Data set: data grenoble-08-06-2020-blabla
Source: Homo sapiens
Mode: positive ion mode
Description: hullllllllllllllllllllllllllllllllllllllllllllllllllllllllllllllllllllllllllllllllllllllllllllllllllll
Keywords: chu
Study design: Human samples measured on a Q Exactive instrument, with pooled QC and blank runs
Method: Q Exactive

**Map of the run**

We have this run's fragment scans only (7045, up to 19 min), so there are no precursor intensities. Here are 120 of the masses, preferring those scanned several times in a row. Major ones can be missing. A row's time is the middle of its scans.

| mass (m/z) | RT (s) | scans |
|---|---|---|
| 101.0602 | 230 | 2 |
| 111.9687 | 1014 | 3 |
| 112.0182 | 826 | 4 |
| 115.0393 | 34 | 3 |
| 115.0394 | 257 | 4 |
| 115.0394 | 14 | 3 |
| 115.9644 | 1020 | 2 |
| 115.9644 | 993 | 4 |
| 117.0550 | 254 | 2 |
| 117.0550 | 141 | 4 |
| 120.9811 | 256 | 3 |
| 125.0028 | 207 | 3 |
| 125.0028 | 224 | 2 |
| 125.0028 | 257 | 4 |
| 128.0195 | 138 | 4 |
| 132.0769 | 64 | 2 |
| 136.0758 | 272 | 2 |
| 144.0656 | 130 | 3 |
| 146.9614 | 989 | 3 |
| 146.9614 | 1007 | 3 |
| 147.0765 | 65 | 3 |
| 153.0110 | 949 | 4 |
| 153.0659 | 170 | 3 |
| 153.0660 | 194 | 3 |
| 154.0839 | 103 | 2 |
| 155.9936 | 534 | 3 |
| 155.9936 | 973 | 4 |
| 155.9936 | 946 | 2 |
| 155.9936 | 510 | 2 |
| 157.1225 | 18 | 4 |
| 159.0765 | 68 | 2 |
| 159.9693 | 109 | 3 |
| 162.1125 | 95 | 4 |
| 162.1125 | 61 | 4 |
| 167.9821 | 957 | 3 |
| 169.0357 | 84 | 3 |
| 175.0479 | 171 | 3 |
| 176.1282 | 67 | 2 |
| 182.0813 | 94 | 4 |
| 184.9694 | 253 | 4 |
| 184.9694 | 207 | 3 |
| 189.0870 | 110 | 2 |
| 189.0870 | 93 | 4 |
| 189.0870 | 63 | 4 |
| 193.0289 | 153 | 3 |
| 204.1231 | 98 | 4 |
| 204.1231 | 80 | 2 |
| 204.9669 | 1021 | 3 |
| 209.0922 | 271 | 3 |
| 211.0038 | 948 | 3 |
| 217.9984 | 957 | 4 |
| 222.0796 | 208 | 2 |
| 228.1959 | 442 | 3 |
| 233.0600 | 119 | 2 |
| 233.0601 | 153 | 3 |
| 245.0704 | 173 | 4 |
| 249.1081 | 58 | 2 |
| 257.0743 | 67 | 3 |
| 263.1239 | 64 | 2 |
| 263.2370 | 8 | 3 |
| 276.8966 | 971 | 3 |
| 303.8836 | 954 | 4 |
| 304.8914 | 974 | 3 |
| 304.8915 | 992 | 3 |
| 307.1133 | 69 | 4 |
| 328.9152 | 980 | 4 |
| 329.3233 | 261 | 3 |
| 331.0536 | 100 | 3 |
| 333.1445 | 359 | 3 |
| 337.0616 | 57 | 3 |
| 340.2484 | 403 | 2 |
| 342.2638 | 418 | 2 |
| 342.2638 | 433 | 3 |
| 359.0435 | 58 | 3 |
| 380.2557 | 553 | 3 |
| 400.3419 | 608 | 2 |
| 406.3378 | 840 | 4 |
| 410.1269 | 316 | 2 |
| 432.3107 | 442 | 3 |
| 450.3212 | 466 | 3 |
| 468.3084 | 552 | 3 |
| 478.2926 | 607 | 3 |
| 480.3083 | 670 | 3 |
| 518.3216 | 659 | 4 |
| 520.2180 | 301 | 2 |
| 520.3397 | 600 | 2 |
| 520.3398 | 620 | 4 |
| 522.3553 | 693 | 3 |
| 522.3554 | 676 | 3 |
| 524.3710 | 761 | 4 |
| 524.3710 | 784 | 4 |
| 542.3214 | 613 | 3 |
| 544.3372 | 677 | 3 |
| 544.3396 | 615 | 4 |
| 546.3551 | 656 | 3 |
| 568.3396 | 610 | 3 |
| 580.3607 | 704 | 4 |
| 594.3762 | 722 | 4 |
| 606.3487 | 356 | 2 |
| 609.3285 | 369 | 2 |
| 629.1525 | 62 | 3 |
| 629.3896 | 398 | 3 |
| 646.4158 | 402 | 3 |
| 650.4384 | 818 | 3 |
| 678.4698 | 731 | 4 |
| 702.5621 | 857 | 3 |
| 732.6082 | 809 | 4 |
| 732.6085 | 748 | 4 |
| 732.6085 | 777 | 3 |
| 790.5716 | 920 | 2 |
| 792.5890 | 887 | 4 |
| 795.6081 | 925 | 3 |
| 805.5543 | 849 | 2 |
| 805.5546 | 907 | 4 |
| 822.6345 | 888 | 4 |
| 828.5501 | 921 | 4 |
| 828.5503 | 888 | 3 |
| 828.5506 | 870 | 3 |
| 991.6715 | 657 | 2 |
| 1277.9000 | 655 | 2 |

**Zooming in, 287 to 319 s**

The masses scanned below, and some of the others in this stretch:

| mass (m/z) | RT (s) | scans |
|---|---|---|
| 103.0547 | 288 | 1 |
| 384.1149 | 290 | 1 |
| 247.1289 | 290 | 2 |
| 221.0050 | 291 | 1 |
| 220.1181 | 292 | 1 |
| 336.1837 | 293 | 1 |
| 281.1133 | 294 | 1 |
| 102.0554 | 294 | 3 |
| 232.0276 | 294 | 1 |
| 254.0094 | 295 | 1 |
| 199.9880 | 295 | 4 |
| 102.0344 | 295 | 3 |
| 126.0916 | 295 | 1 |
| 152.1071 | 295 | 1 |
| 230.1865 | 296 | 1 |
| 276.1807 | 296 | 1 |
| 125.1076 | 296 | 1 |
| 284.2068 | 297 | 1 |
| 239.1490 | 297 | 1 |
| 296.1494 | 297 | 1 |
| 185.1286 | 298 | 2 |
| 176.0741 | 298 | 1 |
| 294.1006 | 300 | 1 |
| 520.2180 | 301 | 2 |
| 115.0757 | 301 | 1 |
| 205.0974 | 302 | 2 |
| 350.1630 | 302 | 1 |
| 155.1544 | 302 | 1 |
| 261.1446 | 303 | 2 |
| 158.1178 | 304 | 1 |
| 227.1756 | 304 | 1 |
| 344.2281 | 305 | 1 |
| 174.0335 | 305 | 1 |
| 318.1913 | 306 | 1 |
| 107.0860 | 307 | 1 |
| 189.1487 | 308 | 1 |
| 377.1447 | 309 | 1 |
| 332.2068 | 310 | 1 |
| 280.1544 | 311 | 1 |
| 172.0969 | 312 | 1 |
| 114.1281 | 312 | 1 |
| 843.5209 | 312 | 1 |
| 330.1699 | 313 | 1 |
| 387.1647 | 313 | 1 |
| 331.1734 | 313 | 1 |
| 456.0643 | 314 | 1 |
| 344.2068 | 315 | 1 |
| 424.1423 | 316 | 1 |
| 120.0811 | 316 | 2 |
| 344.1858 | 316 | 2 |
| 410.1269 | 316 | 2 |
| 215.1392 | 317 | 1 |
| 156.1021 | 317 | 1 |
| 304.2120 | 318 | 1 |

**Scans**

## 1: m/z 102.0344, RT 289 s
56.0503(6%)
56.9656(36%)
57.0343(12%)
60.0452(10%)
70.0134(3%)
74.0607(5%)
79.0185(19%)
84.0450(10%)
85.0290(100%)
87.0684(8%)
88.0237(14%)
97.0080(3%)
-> Formula: undetermined. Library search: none.

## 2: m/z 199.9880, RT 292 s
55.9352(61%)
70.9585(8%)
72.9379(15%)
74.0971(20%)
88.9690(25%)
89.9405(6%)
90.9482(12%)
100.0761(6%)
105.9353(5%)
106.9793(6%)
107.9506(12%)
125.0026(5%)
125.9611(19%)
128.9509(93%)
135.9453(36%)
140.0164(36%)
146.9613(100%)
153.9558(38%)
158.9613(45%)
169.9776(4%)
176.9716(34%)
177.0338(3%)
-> Likely inorganic or metal-containing ion. Confidence 0.80.

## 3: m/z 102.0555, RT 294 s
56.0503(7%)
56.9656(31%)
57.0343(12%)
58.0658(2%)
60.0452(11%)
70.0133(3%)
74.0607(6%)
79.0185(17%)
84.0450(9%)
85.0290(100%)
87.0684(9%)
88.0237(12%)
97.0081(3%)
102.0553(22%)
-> C4H8NO2+; most likely C4H7NO2 as [M+H]+. No structure assigned. Confidence 0.75.
Annotated peaks: m/z 56.0503 C3H6N+; m/z 57.0343 C3H5O+; m/z 60.0452 C2H6NO+; m/z 74.0607 C3H8NO+; m/z 84.0450 C4H6NO+; m/z 85.0290 C4H5O2+; m/z 102.0553 C4H8NO2+ precursor
Chance of each structure for C4H7NO2 [M+H]+: 27% Acetoacetamide, CC(=O)CC(N)=O; 73% something else

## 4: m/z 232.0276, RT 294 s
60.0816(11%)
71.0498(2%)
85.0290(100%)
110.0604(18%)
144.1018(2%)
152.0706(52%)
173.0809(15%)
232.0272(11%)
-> [M+H]+ of C8H9NO5S, probably Paracetamol sulfate, CC(=O)Nc1ccc(OS(=O)(=O)O)cc1. Confidence 0.79. Likely class: Organic sulfuric acids and derivatives.
Annotated peaks: m/z 85.0290 C4H5O2+; m/z 110.0604 C6H8NO+; m/z 152.0706 C8H10NO2+ from *Oc1ccc(NC(C)=O)cc1; m/z 232.0272 C8H10NO5S+ precursor
Chance of each structure for C8H9NO5S [M+H]+: 79% Paracetamol sulfate, CC(=O)Nc1ccc(OS(=O)(=O)O)cc1; 21% something else

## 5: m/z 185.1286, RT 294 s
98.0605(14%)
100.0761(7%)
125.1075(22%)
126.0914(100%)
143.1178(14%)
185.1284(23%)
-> The ion is C9H17N2O2+. Confidence 1.00. Likely class: Pyrrolidines.
Annotated peaks: m/z 98.0605 C5H8NO+; m/z 100.0761 C5H10NO+; m/z 125.1075 C7H13N2+; m/z 126.0914 C7H12NO+; m/z 143.1178 C7H15N2O+; m/z 185.1284 C9H17N2O2+ precursor

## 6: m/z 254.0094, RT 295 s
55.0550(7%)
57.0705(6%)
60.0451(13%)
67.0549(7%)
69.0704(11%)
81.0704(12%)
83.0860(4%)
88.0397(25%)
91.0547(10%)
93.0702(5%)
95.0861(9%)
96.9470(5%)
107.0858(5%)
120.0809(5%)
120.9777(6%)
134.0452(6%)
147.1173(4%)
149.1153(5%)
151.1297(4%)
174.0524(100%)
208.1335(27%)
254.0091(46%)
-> Appears at about the same time as scan 4, and the two masses fit one molecule, C8H9NO5S, as [M+H]+ there and [M+Na]+ here. [M+Na]+ of C8H9NO5S, probably Paracetamol sulfate, CC(=O)Nc1ccc(OS(=O)(=O)O)cc1. Confidence 0.82. Likely class: Organic sulfuric acids and derivatives.
Annotated peaks: m/z 55.0550 C4H7+; m/z 60.0451 C2H6NO+; m/z 67.0549 C5H7+; m/z 69.0704 C5H9+; m/z 81.0704 C6H9+; m/z 88.0397 C3H6NO2+; m/z 91.0547 C7H7+; m/z 93.0702 C7H9+; m/z 134.0452 C4H8NO4+; m/z 174.0524 C8H9NNaO2+; m/z 254.0091 C8H9NNaO5S+ precursor
Chance of each structure for C8H9NO5S [M+Na]+: 82% Paracetamol sulfate, CC(=O)Nc1ccc(OS(=O)(=O)O)cc1; 18% something else

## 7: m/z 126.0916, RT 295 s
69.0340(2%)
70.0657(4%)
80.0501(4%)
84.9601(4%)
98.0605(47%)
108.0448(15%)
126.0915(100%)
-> Best ion formula, uncertain: C7H12NO+. May be an in-source fragment. Confidence 0.90.
Annotated peaks: m/z 70.0657 C4H8N+; m/z 80.0501 C5H6N+; m/z 98.0605 C5H8NO+; m/z 126.0915 C7H12NO+ precursor

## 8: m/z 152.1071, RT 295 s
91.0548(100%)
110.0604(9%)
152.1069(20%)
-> The ion is C9H14NO+. Confidence 0.97.
Annotated peaks: m/z 91.0548 C7H7+; m/z 110.0604 C6H8NO+; m/z 152.1069 C9H14NO+ precursor

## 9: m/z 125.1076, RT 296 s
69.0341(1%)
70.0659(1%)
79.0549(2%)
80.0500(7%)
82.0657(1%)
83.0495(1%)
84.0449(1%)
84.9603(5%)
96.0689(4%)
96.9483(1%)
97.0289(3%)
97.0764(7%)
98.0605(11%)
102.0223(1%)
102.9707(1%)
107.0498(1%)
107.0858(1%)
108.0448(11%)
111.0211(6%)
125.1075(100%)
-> The ion is C7H13N2+. May be an in-source fragment.

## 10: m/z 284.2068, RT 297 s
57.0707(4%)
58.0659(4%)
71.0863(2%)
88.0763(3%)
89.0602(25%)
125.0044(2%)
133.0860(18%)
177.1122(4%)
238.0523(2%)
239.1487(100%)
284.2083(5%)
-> The ion is C12H30NO6+.

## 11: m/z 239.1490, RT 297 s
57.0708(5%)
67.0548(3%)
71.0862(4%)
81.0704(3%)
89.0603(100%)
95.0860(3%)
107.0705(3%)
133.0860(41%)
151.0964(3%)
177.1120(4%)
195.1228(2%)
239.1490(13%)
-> [M+H]+ of C10H22O6, probably pentaethylene glycol, OCCOCCOCCOCCOCCO. Confidence 0.88. Likely class: Organooxygen compounds.
Annotated peaks: m/z 57.0708 C4H9+; m/z 89.0603 C4H9O2+ from *CCOCCO; m/z 133.0860 C6H13O3+ from *CCOCCOCCO; m/z 177.1120 C8H17O4+ from *CCOCCOCCOCCO; m/z 239.1490 C10H23O6+ precursor
Chance of each structure for C10H22O6 [M+H]+: 88% pentaethylene glycol, OCCOCCOCCOCCOCCO; 12% something else

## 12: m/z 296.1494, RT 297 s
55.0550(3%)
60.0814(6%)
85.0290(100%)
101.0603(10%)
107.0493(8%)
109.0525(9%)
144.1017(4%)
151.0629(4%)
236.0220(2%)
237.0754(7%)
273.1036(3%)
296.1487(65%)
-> The ion is C15H22NO5+. Confidence 1.00. Likely class: Fatty Acyls.
Annotated peaks: m/z 60.0814 C3H10N+; m/z 85.0290 C4H5O2+; m/z 101.0603 C5H9O2+; m/z 107.0493 C7H7O+; m/z 296.1487 C15H22NO5+ precursor

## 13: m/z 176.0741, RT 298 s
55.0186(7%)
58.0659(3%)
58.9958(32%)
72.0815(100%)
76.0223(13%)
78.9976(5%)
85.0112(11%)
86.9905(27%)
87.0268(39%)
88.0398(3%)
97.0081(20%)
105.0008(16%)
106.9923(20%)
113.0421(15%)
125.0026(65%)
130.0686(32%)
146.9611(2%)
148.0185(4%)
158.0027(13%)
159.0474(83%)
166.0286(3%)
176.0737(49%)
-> C7H14NO2S+; most likely C7H13NO2S as [M+H]+. No structure assigned. Confidence 0.99.
Annotated peaks: m/z 55.0186 C3H3O+; m/z 58.9958 C2H3S+; m/z 72.0815 C4H10N+; m/z 76.0223 C2H6NS+; m/z 85.0112 C4H5S+; m/z 86.9905 C3H3OS+; m/z 87.0268 C4H7S+; m/z 105.0008 C3H5O2S+; m/z 113.0421 C6H9S+; m/z 130.0686 C6H12NS+; m/z 159.0474 C7H11O2S+; m/z 176.0737 C7H14NO2S+ precursor
Chance of each structure for C7H13NO2S [M+H]+: 42% 2-propyl-1,3-thiazolidine-4-carboxylic acid, CCCC1NC(C(=O)O)CS1; 15% 2-propan-2-yl-1,3-thiazolidine-4-carboxylic acid, CC(C)C1NC(C(=O)O)CS1; 43% something else

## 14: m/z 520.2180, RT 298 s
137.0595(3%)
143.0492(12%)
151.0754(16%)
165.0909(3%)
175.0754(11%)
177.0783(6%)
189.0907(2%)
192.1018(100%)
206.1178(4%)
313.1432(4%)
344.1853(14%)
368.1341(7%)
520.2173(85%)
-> C26H34NO10+; most likely C26H33NO10 as [M+H]+. No structure assigned. Confidence 0.99. Likely class: Isoquinolines and derivatives.
Annotated peaks: m/z 143.0492 C10H7O+; m/z 151.0754 C9H11O2+; m/z 175.0754 C11H11O2+; m/z 192.1018 C11H14NO2+; m/z 344.1853 C17H28O7+•; m/z 368.1341 C17H22NO8+; m/z 520.2173 C26H34NO10+ precursor

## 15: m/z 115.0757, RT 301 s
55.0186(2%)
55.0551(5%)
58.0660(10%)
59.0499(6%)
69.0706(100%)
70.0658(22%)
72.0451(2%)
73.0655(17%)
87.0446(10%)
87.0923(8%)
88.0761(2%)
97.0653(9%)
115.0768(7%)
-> Neutral losses: C2H4 to 87.0446, C2H2O to 73.0655, CH2O2 to 69.0706. Fragments with one fitting formula: 97.0653 C6H9O+, 87.0446 C4H7O2+, 73.0655 C4H9O+, 70.0658 C4H8N+, 69.0706 C5H9+, 59.0499 C3H7O+. Formula: undetermined. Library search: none.

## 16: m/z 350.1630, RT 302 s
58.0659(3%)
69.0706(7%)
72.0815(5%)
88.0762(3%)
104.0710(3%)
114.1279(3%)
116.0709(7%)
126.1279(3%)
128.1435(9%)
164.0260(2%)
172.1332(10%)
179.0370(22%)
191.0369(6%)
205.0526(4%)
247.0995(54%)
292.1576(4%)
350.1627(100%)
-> C18H25ClN3O2+; most likely C18H24ClN3O2 as [M+H]+. No structure assigned. Confidence 0.99. Likely class: Quinolines and derivatives.
Annotated peaks: m/z 58.0659 C3H8N+; m/z 69.0706 C5H9+; m/z 72.0815 C4H10N+; m/z 88.0762 C4H10NO+; m/z 104.0710 C4H10NO2+; m/z 114.1279 C7H16N+; m/z 116.0709 C5H10NO2+; m/z 126.1279 C8H16N+; m/z 128.1435 C8H18N+; m/z 172.1332 C9H18NO2+; m/z 179.0370 C9H8ClN2+; m/z 191.0369 C10H8ClN2+; m/z 205.0526 C11H10ClN2+; m/z 292.1576 C16H23ClN3+; m/z 350.1627 C18H25ClN3O2+ precursor
Chance of each structure for C18H24ClN3O2 [M+H]+: 19% CCN(CCCC(C)Nc1ccnc2cc(Cl)ccc12)CC(=O)O (in silico); 81% something else

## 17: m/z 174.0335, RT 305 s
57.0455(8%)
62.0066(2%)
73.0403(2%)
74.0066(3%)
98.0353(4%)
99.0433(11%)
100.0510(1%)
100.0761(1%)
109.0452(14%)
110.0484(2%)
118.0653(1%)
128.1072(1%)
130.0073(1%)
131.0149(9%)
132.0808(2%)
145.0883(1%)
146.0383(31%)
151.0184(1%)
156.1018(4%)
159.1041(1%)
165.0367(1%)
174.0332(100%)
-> C5H8N3O2S+; most likely C5H7N3O2S as [M+H]+. No structure assigned. Confidence 0.81. Likely class: Thioethers.
Annotated peaks: m/z 57.0455 C2H5N2+; m/z 62.0066 CH4NS+; m/z 73.0403 C2H5N2O+; m/z 74.0066 C2H4NS+; m/z 98.0353 C3H4N3O+; m/z 100.0510 C3H6N3O+; m/z 146.0383 C4H8N3OS+; m/z 174.0332 C5H8N3O2S+ precursor
Chance of each structure for C5H7N3O2S [M+H]+: 21% 2-methyl-3-methylsulfanyl-1H-1,2,4-triazine-5,6-dione, CSc1nc(=O)c(=O)[nH]n1C; 79% something else

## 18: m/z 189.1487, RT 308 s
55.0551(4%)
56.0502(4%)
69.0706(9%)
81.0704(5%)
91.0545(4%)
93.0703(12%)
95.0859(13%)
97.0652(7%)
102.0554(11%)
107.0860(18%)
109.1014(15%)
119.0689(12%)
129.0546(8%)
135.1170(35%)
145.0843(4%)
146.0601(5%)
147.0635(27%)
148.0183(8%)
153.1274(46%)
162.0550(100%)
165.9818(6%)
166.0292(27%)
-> C10H21O3+; most likely C10H20O3 as [M+H]+. No structure assigned.

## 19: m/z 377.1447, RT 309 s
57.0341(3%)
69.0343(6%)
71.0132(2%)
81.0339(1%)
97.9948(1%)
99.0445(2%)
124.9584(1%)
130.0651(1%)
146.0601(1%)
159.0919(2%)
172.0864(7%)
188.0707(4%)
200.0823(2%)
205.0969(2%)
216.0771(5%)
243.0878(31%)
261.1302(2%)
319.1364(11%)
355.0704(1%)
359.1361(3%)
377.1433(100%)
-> Fragments with one fitting formula: 159.0919 C10H11N2+, 99.0445 C5H7O2+, 71.0132 C3H3O2+, 69.0343 C4H5O+, 57.0341 C3H5O+. Formula: undetermined. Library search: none.

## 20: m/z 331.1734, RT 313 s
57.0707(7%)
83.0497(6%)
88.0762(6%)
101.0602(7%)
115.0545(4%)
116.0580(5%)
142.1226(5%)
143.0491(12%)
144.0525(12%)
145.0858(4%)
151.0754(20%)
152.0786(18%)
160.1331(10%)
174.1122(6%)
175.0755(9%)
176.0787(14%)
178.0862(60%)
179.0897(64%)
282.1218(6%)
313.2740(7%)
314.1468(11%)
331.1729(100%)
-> The ion is C19H24NO4+. What was isolated is the M+1 isotope of that ion.

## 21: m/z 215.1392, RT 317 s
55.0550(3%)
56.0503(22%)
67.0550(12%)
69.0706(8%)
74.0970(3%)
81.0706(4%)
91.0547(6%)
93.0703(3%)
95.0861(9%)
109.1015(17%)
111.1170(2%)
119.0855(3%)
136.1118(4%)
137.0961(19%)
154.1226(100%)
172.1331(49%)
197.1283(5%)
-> [M+H]+ of C10H18N2O3, probably Dethiobiotin, CC1NC(=O)NC1CCCCCC(=O)O. Confidence 0.78.
Annotated peaks: m/z 56.0503 C3H6N+; m/z 67.0550 C5H7+; m/z 69.0706 C5H9+; m/z 91.0547 C7H7+; m/z 95.0861 C7H11+; m/z 109.1015 C8H13+; m/z 137.0961 C9H13O+; m/z 154.1226 C9H16NO+; m/z 172.1331 C9H18NO2+; m/z 197.1283 C10H17N2O2+
Chance of each structure for C10H18N2O3 [M+H]+: 78% Dethiobiotin, CC1NC(=O)NC1CCCCCC(=O)O; 22% something else

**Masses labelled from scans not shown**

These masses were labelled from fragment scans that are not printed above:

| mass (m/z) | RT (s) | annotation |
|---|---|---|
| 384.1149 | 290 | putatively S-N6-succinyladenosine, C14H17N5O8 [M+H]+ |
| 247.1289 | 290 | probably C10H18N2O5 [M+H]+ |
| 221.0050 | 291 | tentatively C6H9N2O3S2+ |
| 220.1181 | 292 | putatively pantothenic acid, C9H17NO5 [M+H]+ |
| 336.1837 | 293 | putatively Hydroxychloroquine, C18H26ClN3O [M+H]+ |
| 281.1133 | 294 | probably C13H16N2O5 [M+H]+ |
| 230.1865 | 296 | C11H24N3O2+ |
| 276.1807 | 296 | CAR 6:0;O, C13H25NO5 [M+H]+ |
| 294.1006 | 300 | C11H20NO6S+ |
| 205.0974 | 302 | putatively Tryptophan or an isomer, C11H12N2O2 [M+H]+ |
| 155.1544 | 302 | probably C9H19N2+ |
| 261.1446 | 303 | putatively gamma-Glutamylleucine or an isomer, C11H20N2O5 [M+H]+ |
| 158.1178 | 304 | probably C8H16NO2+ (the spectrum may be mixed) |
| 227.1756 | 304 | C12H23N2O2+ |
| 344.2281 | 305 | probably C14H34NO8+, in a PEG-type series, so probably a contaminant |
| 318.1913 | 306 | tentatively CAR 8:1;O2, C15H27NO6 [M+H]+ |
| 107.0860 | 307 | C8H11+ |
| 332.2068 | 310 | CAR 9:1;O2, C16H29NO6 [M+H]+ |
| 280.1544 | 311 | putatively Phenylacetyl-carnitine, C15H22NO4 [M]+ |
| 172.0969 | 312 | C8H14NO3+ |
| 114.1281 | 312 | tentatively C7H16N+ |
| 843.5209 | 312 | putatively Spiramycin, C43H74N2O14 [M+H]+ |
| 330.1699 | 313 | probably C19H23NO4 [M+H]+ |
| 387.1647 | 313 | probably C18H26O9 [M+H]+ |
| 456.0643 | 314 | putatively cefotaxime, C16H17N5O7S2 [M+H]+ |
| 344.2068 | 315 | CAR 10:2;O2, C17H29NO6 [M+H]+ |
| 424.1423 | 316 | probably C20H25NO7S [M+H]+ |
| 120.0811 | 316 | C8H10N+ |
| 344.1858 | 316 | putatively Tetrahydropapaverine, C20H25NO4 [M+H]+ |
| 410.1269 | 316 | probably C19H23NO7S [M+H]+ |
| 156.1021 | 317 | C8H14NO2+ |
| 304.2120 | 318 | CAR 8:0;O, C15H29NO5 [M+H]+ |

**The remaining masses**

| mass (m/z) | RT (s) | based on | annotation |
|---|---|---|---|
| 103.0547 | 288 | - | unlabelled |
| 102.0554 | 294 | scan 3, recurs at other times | probably C4H7NO2 [M+H]+ (perhaps background, or a peak's tail) |
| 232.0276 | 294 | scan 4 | likely Paracetamol sulfate, C8H9NO5S [M+H]+ |
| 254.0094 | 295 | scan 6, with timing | probably [M+Na]+ of the molecule that gives 232.0276 (likely Paracetamol sulfate) |
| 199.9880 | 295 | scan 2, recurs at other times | probably an inorganic or metal-containing ion (perhaps background, or a peak's tail) |
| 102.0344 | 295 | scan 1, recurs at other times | unlabelled (perhaps background, or a peak's tail) |
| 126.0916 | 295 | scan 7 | tentatively C7H12NO+ |
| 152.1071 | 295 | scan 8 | C9H14NO+ |
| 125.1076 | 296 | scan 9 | probably C7H13N2+ |
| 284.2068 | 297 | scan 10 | probably C12H30NO6+ |
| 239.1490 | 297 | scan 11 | likely pentaethylene glycol, C10H22O6 [M+H]+, usually a lab contaminant |
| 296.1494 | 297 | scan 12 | C15H22NO5+ |
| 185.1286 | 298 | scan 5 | C9H17N2O2+ |
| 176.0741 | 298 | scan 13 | probably C7H13NO2S [M+H]+ |
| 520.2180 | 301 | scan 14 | probably C26H33NO10 [M+H]+ |
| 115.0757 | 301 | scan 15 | unlabelled |
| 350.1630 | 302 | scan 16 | probably C18H24ClN3O2 [M+H]+ |
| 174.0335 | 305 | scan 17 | probably C5H7N3O2S [M+H]+ |
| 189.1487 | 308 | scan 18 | probably C10H20O3 [M+H]+ |
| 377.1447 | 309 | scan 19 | unlabelled |
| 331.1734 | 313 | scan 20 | perhaps an isotope peak of C19H24NO4+ |
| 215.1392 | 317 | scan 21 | likely Dethiobiotin, C10H18N2O3 [M+H]+ |

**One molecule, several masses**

- At 294 s, 2 masses probably come from one molecule, likely Paracetamol sulfate (C8H9NO5S): 232.0276 [M+H]+ and 254.0094 [M+Na]+.